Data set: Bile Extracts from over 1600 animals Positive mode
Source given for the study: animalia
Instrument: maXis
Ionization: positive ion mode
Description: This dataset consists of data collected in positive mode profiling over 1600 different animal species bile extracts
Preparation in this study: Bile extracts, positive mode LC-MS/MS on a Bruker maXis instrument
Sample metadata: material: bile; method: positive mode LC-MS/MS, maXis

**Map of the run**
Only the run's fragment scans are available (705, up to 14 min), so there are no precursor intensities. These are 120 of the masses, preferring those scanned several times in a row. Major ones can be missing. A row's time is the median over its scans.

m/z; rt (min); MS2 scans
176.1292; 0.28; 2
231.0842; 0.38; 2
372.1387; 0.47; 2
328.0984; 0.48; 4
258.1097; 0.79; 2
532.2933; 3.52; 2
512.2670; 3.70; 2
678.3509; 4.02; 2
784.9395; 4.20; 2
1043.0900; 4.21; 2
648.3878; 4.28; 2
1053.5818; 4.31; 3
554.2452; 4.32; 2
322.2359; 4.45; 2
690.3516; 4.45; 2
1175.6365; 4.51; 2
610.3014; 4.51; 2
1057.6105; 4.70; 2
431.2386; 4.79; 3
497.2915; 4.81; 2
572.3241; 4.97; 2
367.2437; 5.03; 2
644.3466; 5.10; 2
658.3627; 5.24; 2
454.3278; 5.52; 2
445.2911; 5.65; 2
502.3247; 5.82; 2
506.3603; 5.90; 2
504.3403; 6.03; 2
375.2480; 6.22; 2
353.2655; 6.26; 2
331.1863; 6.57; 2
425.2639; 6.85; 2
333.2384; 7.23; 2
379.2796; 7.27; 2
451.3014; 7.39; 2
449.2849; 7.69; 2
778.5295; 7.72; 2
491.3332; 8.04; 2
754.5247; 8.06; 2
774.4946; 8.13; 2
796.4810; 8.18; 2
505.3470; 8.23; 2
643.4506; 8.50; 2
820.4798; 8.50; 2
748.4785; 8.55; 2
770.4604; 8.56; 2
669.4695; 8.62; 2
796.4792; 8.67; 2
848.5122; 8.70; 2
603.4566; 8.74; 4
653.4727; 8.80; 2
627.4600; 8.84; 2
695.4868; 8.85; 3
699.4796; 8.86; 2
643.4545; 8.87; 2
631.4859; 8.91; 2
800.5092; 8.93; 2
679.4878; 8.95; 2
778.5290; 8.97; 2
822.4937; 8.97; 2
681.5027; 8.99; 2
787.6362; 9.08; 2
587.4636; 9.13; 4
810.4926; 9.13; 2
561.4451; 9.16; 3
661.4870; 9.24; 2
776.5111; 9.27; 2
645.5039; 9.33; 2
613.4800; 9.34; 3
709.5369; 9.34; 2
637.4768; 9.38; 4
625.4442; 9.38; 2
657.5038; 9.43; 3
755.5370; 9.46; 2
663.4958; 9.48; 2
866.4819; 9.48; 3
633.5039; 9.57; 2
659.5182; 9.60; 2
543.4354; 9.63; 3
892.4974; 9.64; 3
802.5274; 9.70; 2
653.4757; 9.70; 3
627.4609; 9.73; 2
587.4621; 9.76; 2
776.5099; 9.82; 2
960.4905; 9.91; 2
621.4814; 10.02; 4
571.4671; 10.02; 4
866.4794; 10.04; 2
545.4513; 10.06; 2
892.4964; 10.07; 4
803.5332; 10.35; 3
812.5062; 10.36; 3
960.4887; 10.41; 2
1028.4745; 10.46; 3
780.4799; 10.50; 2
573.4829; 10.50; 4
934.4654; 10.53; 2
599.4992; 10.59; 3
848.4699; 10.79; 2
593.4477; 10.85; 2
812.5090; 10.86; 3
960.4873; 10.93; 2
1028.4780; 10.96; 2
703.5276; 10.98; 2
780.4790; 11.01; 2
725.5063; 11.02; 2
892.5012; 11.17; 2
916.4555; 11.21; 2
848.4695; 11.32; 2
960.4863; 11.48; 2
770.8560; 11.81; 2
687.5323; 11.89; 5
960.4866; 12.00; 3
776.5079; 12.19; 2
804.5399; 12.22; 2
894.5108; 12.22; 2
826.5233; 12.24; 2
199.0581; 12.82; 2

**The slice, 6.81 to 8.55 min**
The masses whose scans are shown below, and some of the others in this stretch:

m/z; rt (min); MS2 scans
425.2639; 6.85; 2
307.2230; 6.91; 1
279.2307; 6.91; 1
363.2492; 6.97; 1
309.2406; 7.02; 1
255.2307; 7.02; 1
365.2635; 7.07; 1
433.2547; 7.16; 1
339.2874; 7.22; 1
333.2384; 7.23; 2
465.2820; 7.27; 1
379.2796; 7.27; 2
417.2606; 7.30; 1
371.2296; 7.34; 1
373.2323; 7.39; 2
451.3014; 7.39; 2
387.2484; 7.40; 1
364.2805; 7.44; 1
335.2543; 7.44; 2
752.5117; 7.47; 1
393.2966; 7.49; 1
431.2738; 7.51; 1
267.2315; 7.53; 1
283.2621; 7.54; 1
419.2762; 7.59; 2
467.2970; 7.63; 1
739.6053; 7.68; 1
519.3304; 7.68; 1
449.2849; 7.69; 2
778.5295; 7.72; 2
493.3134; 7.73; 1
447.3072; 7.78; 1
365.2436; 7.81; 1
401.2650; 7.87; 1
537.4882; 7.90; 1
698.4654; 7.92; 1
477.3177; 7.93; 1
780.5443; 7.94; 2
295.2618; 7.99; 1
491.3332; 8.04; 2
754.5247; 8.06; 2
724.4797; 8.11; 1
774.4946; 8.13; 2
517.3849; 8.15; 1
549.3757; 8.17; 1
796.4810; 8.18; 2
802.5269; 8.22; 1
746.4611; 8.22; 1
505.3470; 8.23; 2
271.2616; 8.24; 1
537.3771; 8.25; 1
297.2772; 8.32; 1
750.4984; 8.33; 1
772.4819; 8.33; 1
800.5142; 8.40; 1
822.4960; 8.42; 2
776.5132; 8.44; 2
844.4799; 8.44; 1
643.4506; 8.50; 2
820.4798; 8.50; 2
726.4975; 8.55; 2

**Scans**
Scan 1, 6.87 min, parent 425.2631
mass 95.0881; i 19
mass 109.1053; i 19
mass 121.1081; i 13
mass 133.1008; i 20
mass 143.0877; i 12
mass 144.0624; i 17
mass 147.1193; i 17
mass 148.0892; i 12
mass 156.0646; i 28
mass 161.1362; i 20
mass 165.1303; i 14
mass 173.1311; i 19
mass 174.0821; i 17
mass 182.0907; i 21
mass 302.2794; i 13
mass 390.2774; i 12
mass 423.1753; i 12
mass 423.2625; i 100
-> Tentative composition C25H38NaO4+. This ion alone may not settle the call.

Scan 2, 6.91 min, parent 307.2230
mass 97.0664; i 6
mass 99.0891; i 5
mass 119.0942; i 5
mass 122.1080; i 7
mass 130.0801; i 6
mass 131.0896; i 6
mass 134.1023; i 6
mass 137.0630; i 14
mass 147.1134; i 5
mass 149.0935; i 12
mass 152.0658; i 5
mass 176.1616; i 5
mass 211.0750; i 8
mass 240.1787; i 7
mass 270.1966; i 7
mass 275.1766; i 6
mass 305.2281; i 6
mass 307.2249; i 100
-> Tentative composition C19H31O3+. A better scan would help confirm this.

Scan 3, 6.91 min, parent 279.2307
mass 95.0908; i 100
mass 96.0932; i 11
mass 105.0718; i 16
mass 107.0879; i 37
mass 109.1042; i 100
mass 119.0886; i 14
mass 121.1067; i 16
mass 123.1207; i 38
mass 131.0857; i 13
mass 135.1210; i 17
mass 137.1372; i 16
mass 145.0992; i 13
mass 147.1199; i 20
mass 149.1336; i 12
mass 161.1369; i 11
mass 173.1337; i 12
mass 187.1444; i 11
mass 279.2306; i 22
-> Composition C18H31O2+; not identified further. A better scan would help confirm this. Much of the strong signal is not assigned to this ion.

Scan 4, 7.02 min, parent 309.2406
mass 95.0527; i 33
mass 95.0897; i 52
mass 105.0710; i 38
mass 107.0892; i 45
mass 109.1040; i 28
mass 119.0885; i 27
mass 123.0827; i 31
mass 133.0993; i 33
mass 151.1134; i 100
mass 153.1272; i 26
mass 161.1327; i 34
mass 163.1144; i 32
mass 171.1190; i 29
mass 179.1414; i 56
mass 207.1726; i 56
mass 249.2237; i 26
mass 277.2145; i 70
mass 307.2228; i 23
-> Tentative composition C19H33O3+. Much of the strong signal is not assigned to this ion.

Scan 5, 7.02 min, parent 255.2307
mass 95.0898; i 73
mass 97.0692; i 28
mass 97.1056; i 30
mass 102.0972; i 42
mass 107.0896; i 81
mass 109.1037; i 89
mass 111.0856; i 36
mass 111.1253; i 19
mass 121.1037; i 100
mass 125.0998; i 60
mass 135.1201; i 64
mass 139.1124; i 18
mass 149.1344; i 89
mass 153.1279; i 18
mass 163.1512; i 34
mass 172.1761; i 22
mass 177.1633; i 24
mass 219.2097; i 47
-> Composition C16H31O2+; not identified further. A better scan would help confirm this. Much of the strong signal is not assigned to this ion.

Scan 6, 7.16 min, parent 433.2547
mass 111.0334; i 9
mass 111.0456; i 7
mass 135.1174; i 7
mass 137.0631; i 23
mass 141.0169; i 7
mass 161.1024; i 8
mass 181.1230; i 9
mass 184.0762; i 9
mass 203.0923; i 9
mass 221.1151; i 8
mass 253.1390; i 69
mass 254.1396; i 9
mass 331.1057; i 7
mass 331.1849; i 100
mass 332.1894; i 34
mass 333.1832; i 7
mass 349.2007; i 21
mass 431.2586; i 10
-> Tentative composition C23H38NaO6+.
Fragment ions: 135.1174 C10H15+; 181.1230 C11H17O2+; 203.0923 C9H15O5+; 253.1390 C12H22NaO4+; 331.1849 C18H28NaO4+

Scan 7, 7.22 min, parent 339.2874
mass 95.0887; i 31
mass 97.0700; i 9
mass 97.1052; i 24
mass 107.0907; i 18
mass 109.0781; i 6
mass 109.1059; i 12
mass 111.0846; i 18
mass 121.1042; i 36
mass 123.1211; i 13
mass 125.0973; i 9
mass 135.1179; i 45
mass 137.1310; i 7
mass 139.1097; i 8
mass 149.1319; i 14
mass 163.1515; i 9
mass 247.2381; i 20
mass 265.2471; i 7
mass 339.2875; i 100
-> Composition C21H39O3+; not identified further. Much of the strong signal is not assigned to this ion.

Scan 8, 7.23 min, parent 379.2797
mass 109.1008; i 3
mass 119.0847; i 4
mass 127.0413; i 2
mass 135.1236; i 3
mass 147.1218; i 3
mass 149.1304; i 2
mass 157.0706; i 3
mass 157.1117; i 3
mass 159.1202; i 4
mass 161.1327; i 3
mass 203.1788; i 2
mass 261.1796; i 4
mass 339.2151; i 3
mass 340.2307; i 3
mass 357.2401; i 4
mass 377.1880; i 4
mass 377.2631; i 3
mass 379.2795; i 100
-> Composition C21H40NaO4+; not identified further. This ion alone may not settle the call.

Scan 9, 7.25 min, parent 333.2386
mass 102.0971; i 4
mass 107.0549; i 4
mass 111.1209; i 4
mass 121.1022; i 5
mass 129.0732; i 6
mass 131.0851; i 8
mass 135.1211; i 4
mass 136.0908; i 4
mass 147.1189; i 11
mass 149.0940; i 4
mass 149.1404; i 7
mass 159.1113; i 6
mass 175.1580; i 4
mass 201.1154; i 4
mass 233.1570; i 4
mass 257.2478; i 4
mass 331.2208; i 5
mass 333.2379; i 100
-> Tentative composition C19H34NaO3+. This ion alone may not settle the call.

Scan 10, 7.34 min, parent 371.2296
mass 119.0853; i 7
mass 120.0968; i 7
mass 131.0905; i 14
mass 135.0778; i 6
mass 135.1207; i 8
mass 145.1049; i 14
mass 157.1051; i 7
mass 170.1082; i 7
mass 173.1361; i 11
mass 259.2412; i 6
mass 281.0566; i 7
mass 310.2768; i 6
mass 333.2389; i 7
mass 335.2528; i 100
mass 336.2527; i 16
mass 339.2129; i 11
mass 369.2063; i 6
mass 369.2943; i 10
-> Precursor loses HCl to 335.2528. Small ions: 119.0853 C9H11+.

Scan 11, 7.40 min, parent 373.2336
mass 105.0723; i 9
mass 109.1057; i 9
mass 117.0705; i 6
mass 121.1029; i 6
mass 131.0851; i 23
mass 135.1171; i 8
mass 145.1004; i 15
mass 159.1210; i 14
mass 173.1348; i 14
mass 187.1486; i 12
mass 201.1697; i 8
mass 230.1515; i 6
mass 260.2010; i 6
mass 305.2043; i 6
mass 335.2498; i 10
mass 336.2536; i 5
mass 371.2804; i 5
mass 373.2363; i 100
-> Tentative composition C21H34NaO4+.

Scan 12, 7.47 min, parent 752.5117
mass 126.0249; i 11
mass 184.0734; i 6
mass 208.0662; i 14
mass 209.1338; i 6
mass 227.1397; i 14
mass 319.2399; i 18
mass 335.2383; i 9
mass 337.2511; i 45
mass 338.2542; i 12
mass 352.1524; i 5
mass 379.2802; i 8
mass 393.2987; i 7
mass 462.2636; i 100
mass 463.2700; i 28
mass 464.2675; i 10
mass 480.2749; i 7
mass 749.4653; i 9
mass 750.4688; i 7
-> Formula C42H73NO8S ([M+H]+), rings plus double bonds: 7. No structure assigned.
Fragment ions: 319.2399 C24H31+; 337.2511 C24H33O+; 352.1524 C21H22NO4+; 379.2802 C23H39O4+; 393.2987 C24H41O4+; 480.2749 C26H42NO5S+

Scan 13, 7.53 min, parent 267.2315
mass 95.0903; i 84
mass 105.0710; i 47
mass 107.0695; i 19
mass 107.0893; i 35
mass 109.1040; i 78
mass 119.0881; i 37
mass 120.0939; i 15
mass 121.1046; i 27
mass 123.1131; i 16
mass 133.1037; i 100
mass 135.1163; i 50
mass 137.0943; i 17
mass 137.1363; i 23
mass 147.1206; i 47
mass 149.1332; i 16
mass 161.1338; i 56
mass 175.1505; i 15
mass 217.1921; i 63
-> Composition C17H31O2+; not identified further. Much of the strong signal is not assigned to this ion.

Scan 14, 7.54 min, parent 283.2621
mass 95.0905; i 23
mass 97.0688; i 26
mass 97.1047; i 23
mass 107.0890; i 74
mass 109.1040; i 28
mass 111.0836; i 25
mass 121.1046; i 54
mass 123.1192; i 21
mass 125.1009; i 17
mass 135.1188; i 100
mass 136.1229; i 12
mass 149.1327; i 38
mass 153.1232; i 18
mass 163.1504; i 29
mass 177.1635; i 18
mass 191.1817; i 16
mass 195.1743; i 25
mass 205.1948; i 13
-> Tentative composition C18H35O2+. A better scan would help confirm this. Much of the strong signal is not assigned to this ion.

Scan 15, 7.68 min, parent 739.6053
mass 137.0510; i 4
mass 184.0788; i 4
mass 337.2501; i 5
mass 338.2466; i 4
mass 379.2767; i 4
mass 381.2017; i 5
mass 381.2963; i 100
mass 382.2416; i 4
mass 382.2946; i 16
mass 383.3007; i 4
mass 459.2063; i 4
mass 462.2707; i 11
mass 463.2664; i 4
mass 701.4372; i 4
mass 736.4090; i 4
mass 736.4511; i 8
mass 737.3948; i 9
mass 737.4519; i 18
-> Composition C42H84NaO8+; not identified further. A better scan would help confirm this.

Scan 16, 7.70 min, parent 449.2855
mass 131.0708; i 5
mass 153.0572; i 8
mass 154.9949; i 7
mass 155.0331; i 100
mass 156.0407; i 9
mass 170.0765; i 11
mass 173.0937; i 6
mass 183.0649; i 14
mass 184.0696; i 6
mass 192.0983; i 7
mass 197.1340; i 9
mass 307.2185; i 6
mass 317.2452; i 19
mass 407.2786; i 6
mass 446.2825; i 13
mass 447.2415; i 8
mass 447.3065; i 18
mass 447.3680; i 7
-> Tentative composition C26H41O6+. This ion alone may not settle the call.
Fragment ions: 131.0708 C6H11O3+; 155.0331 C7H7O4+; 183.0649 C9H11O4+; 197.1340 C15H17+; 317.2452 C21H33O2+; 407.2786 C24H39O5+ (loss of C2H2O)

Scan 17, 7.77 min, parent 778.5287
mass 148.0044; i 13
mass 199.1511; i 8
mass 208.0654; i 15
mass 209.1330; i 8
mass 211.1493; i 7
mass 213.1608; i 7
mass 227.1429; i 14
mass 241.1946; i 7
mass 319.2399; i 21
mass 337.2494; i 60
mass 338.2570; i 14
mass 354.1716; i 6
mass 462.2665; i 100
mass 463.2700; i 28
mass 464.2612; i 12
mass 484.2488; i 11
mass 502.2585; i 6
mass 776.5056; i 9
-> Tentative composition C44H77NO8P+. A better scan would help confirm this.

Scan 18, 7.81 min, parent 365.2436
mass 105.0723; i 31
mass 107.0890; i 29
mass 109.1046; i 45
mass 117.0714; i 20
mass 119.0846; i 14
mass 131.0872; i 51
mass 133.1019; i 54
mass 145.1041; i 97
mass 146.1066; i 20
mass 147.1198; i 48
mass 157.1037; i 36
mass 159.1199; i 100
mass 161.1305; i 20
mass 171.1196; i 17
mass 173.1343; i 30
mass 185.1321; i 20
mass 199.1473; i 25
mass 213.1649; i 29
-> Small ions: 133.1019 C10H13+.

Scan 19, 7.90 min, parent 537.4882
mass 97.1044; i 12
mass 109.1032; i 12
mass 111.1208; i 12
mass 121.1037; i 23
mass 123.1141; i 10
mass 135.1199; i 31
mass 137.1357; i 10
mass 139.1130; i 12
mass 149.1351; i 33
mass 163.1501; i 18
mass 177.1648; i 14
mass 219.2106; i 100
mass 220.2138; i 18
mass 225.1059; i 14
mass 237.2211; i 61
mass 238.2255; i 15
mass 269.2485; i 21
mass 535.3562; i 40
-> Tentative composition C34H65O4+.

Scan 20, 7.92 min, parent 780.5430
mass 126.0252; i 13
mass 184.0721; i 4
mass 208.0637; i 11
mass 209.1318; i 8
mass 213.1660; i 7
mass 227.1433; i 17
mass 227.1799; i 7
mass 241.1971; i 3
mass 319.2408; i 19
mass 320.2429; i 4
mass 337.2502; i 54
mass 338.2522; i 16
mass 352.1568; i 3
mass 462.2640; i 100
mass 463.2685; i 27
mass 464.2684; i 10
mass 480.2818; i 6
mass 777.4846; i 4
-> Ion C44H78NO8S+, likely [M+H]+ of C44H77NO8S; structure open.
Chance of each structure for C44H77NO8S [M+H]+: 18% CCCCCCCCC=CCCCCCCCC(=O)OC1CCC2(C)C(C1)CC(O)C1C2CC(O)C2(C)C(C(C)CCC(=O)NCCS(=O)(=O)O)CCC12 (in silico); 4% CCCCCCCCC=CCCCCCCCC(=O)OC1CC2CC(O)CCC2(C)C2CC(O)C3(C)C(C(C)CCC(=O)NCCS(=O)(=O)O)CCC3C12 (in silico); 78% not listed
Fragment ions: 208.0637 C7H14NO4S+; 209.1318 C16H17+; 213.1660 C13H25S+; 227.1433 C16H19O+; 227.1799 C17H23+; 319.2408 C24H31+; 337.2502 C24H33O+

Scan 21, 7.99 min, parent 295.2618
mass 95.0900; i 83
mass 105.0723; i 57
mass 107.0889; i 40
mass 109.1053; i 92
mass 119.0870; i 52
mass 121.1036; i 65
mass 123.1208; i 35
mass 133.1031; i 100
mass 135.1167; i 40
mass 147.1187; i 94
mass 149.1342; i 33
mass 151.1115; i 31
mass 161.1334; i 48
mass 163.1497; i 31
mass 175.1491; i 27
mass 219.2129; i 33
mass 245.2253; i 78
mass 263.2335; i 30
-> Composition C19H35O2+; not identified further. A better scan would help confirm this. Much of the strong signal is not assigned to this ion.

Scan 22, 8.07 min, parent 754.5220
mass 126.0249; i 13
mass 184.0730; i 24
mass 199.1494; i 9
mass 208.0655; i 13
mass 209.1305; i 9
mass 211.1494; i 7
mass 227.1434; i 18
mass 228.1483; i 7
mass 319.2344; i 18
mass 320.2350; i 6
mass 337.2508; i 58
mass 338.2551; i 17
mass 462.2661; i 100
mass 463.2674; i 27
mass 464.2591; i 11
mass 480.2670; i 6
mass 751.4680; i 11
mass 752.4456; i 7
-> Ion C42H76NO8S+, likely [M+H]+ of C42H75NO8S; structure open.
Chance of each structure for C42H75NO8S [M+H]+: 16% CCCCCCCCCCCCCCCC(=O)OC1CCC2(C)C(C1)CC(O)C1C2CC(O)C2(C)C(C(C)CCC(=O)NCCS(=O)(=O)O)CCC12 (in silico); 3% CCCCCCCCCCCCCCCC(=O)OC1CC2CC(O)CCC2(C)C2CC(O)C3(C)C(C(C)CCC(=O)NCCS(=O)(=O)O)CCC3C12 (in silico); 81% not listed
Fragment ions: 208.0655 C7H14NO4S+; 209.1305 C16H17+; 227.1434 C16H19O+; 337.2508 C24H33O+

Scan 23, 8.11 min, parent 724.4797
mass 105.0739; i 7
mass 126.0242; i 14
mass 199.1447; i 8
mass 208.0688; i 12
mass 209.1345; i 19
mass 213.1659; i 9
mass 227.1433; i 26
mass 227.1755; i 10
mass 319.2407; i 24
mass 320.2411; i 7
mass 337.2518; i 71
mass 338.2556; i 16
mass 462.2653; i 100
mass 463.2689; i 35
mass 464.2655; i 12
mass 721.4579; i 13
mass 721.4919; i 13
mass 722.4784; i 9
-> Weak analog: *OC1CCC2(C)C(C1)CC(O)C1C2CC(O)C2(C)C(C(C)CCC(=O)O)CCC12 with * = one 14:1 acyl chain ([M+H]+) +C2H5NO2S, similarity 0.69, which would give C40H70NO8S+.

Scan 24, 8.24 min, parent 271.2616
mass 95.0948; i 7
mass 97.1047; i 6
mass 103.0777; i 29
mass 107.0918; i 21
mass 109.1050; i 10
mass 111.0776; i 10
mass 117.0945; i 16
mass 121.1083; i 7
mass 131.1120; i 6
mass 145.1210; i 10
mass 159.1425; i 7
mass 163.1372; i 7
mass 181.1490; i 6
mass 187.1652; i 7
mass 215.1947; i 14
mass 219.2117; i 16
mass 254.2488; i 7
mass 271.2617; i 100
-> Composition C17H35O2+; not identified further. A better scan would help confirm this.

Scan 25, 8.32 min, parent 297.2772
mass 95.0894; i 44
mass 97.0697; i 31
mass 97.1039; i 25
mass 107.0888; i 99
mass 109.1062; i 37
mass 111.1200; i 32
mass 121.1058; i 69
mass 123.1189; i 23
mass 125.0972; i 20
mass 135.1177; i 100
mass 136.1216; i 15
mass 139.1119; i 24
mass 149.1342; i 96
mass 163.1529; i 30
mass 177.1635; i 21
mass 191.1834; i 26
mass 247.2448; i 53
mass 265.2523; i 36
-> Tentative composition C19H37O2+. A better scan would help confirm this. Much of the strong signal is not assigned to this ion.

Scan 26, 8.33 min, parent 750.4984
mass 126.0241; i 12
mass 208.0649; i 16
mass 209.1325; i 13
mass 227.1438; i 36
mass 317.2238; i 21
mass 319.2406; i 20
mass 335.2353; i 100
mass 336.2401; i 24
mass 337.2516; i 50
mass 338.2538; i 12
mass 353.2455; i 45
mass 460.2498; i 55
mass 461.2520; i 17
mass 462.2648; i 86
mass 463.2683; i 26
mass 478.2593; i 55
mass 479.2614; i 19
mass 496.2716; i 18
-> Ion C40H74NNaO8P+, likely [M+Na]+ of C40H74NO8P; structure open. A better scan would help confirm this.
Fragment ions: 209.1325 C16H17+; 227.1438 C16H19O+; 462.2648 C22H41NO7P+; 478.2593 C22H41NO8P+

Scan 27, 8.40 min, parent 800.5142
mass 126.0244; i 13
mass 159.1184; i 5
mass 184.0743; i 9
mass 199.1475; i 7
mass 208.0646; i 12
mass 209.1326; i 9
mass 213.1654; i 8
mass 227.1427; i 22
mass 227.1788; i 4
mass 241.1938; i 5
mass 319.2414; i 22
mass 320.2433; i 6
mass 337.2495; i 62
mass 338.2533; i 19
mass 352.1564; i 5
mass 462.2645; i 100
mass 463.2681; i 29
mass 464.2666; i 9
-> Ion C44H76NNaO8P+, likely [M+Na]+ of C44H76NO8P; structure open. A better scan would help confirm this.
Fragment ions: 199.1475 C15H19+; 209.1326 C16H17+; 213.1654 C16H21+; 227.1427 C16H19O+

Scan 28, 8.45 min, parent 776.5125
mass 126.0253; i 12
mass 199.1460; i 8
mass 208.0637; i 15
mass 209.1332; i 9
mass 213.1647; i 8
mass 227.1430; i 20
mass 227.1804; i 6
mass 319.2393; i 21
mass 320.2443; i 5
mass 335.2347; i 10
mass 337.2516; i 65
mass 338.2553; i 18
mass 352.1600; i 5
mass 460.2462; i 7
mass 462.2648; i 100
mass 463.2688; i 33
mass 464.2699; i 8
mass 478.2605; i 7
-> A weak lead: PC 34:4, C42H76NO8P, [M+Na]+. A better scan would help confirm this.
Fragment ions: 209.1332 C16H17+; 213.1647 C16H21+; 227.1430 C16H19O+; 227.1804 C17H23+; 462.2648 C22H41NO7P+

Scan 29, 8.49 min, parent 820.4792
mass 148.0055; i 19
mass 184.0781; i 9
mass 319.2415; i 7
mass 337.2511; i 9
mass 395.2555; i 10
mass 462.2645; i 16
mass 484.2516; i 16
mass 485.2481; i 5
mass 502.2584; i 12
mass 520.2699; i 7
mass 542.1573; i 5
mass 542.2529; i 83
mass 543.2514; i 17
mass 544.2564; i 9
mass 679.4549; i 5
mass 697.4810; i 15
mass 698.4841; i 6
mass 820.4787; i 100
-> Tentative composition C36H78NaO14P2+. The selected precursor is its M+1 isotope peak.

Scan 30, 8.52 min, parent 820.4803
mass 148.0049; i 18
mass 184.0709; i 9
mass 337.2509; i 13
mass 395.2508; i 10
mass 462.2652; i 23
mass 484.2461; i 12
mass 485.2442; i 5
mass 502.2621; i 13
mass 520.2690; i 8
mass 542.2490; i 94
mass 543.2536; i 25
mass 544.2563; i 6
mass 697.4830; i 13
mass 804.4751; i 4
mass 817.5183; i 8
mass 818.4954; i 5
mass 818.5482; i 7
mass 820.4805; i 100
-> Tentative composition C36H78NaO14P2+. The selected precursor is its M+1 isotope peak.

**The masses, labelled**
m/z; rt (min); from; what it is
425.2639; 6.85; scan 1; tentatively C25H38NaO4+
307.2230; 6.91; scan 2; tentatively C19H31O3+
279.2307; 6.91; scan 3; probably C18H31O2+ (the spectrum may be mixed)
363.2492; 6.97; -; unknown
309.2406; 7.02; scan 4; tentatively C19H33O3+ (the spectrum may be mixed)
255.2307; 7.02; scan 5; probably C16H31O2+ (the spectrum may be mixed)
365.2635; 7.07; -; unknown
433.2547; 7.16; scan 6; tentatively C23H38NaO6+
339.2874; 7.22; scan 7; probably C21H39O3+ (the spectrum may be mixed)
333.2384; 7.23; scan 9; tentatively C19H34NaO3+
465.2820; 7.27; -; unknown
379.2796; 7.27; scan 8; probably C21H40NaO4+
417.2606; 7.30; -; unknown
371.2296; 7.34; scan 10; unknown
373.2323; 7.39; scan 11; tentatively C21H34NaO4+
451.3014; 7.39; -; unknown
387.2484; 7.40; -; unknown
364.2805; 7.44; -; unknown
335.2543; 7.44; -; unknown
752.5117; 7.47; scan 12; probably C42H73NO8S [M+H]+
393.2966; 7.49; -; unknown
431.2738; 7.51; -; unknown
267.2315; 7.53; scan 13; probably C17H31O2+ (the spectrum may be mixed)
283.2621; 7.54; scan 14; tentatively C18H35O2+ (the spectrum may be mixed)
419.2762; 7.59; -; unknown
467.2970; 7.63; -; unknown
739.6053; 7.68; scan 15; probably C42H84NaO8+
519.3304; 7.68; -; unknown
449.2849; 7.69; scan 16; tentatively C26H41O6+
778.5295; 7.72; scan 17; tentatively C44H77NO8P+
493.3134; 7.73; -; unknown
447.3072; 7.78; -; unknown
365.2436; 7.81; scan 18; unknown
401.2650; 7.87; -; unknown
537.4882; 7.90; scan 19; tentatively C34H65O4+
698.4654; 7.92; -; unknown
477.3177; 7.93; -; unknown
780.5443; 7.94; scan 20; probably C44H77NO8S [M+H]+
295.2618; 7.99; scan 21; probably C19H35O2+ (the spectrum may be mixed)
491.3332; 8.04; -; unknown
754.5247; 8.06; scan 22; probably C42H75NO8S [M+H]+
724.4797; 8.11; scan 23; unknown
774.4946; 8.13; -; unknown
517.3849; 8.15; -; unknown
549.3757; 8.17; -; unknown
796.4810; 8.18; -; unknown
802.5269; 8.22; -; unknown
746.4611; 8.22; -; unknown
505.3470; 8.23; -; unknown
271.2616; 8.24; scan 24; probably C17H35O2+
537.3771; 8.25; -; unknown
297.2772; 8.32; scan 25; tentatively C19H37O2+ (the spectrum may be mixed)
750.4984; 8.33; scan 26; probably C40H74NO8P [M+Na]+
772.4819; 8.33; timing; probably [M+2Na-H]+ of the molecule that gives 750.4984 (C40H74NO8P)
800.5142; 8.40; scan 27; probably C44H76NO8P [M+Na]+
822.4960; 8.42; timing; probably [M+2Na-H]+ of the molecule that gives 800.5142 (C44H76NO8P)
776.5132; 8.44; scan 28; tentatively PC 34:4, C42H76NO8P [M+Na]+
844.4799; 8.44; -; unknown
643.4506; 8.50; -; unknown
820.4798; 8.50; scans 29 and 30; perhaps an isotope peak of C36H78NaO14P2+
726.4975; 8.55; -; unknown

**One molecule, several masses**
- At 8.33 min, 2 masses probably come from one molecule, C40H74NO8P: 750.4984 [M+Na]+ and 772.4819 [M+2Na-H]+.
- At 8.40 min, 2 masses probably come from one molecule, C44H76NO8P: 800.5142 [M+Na]+ and 822.4960 [M+2Na-H]+.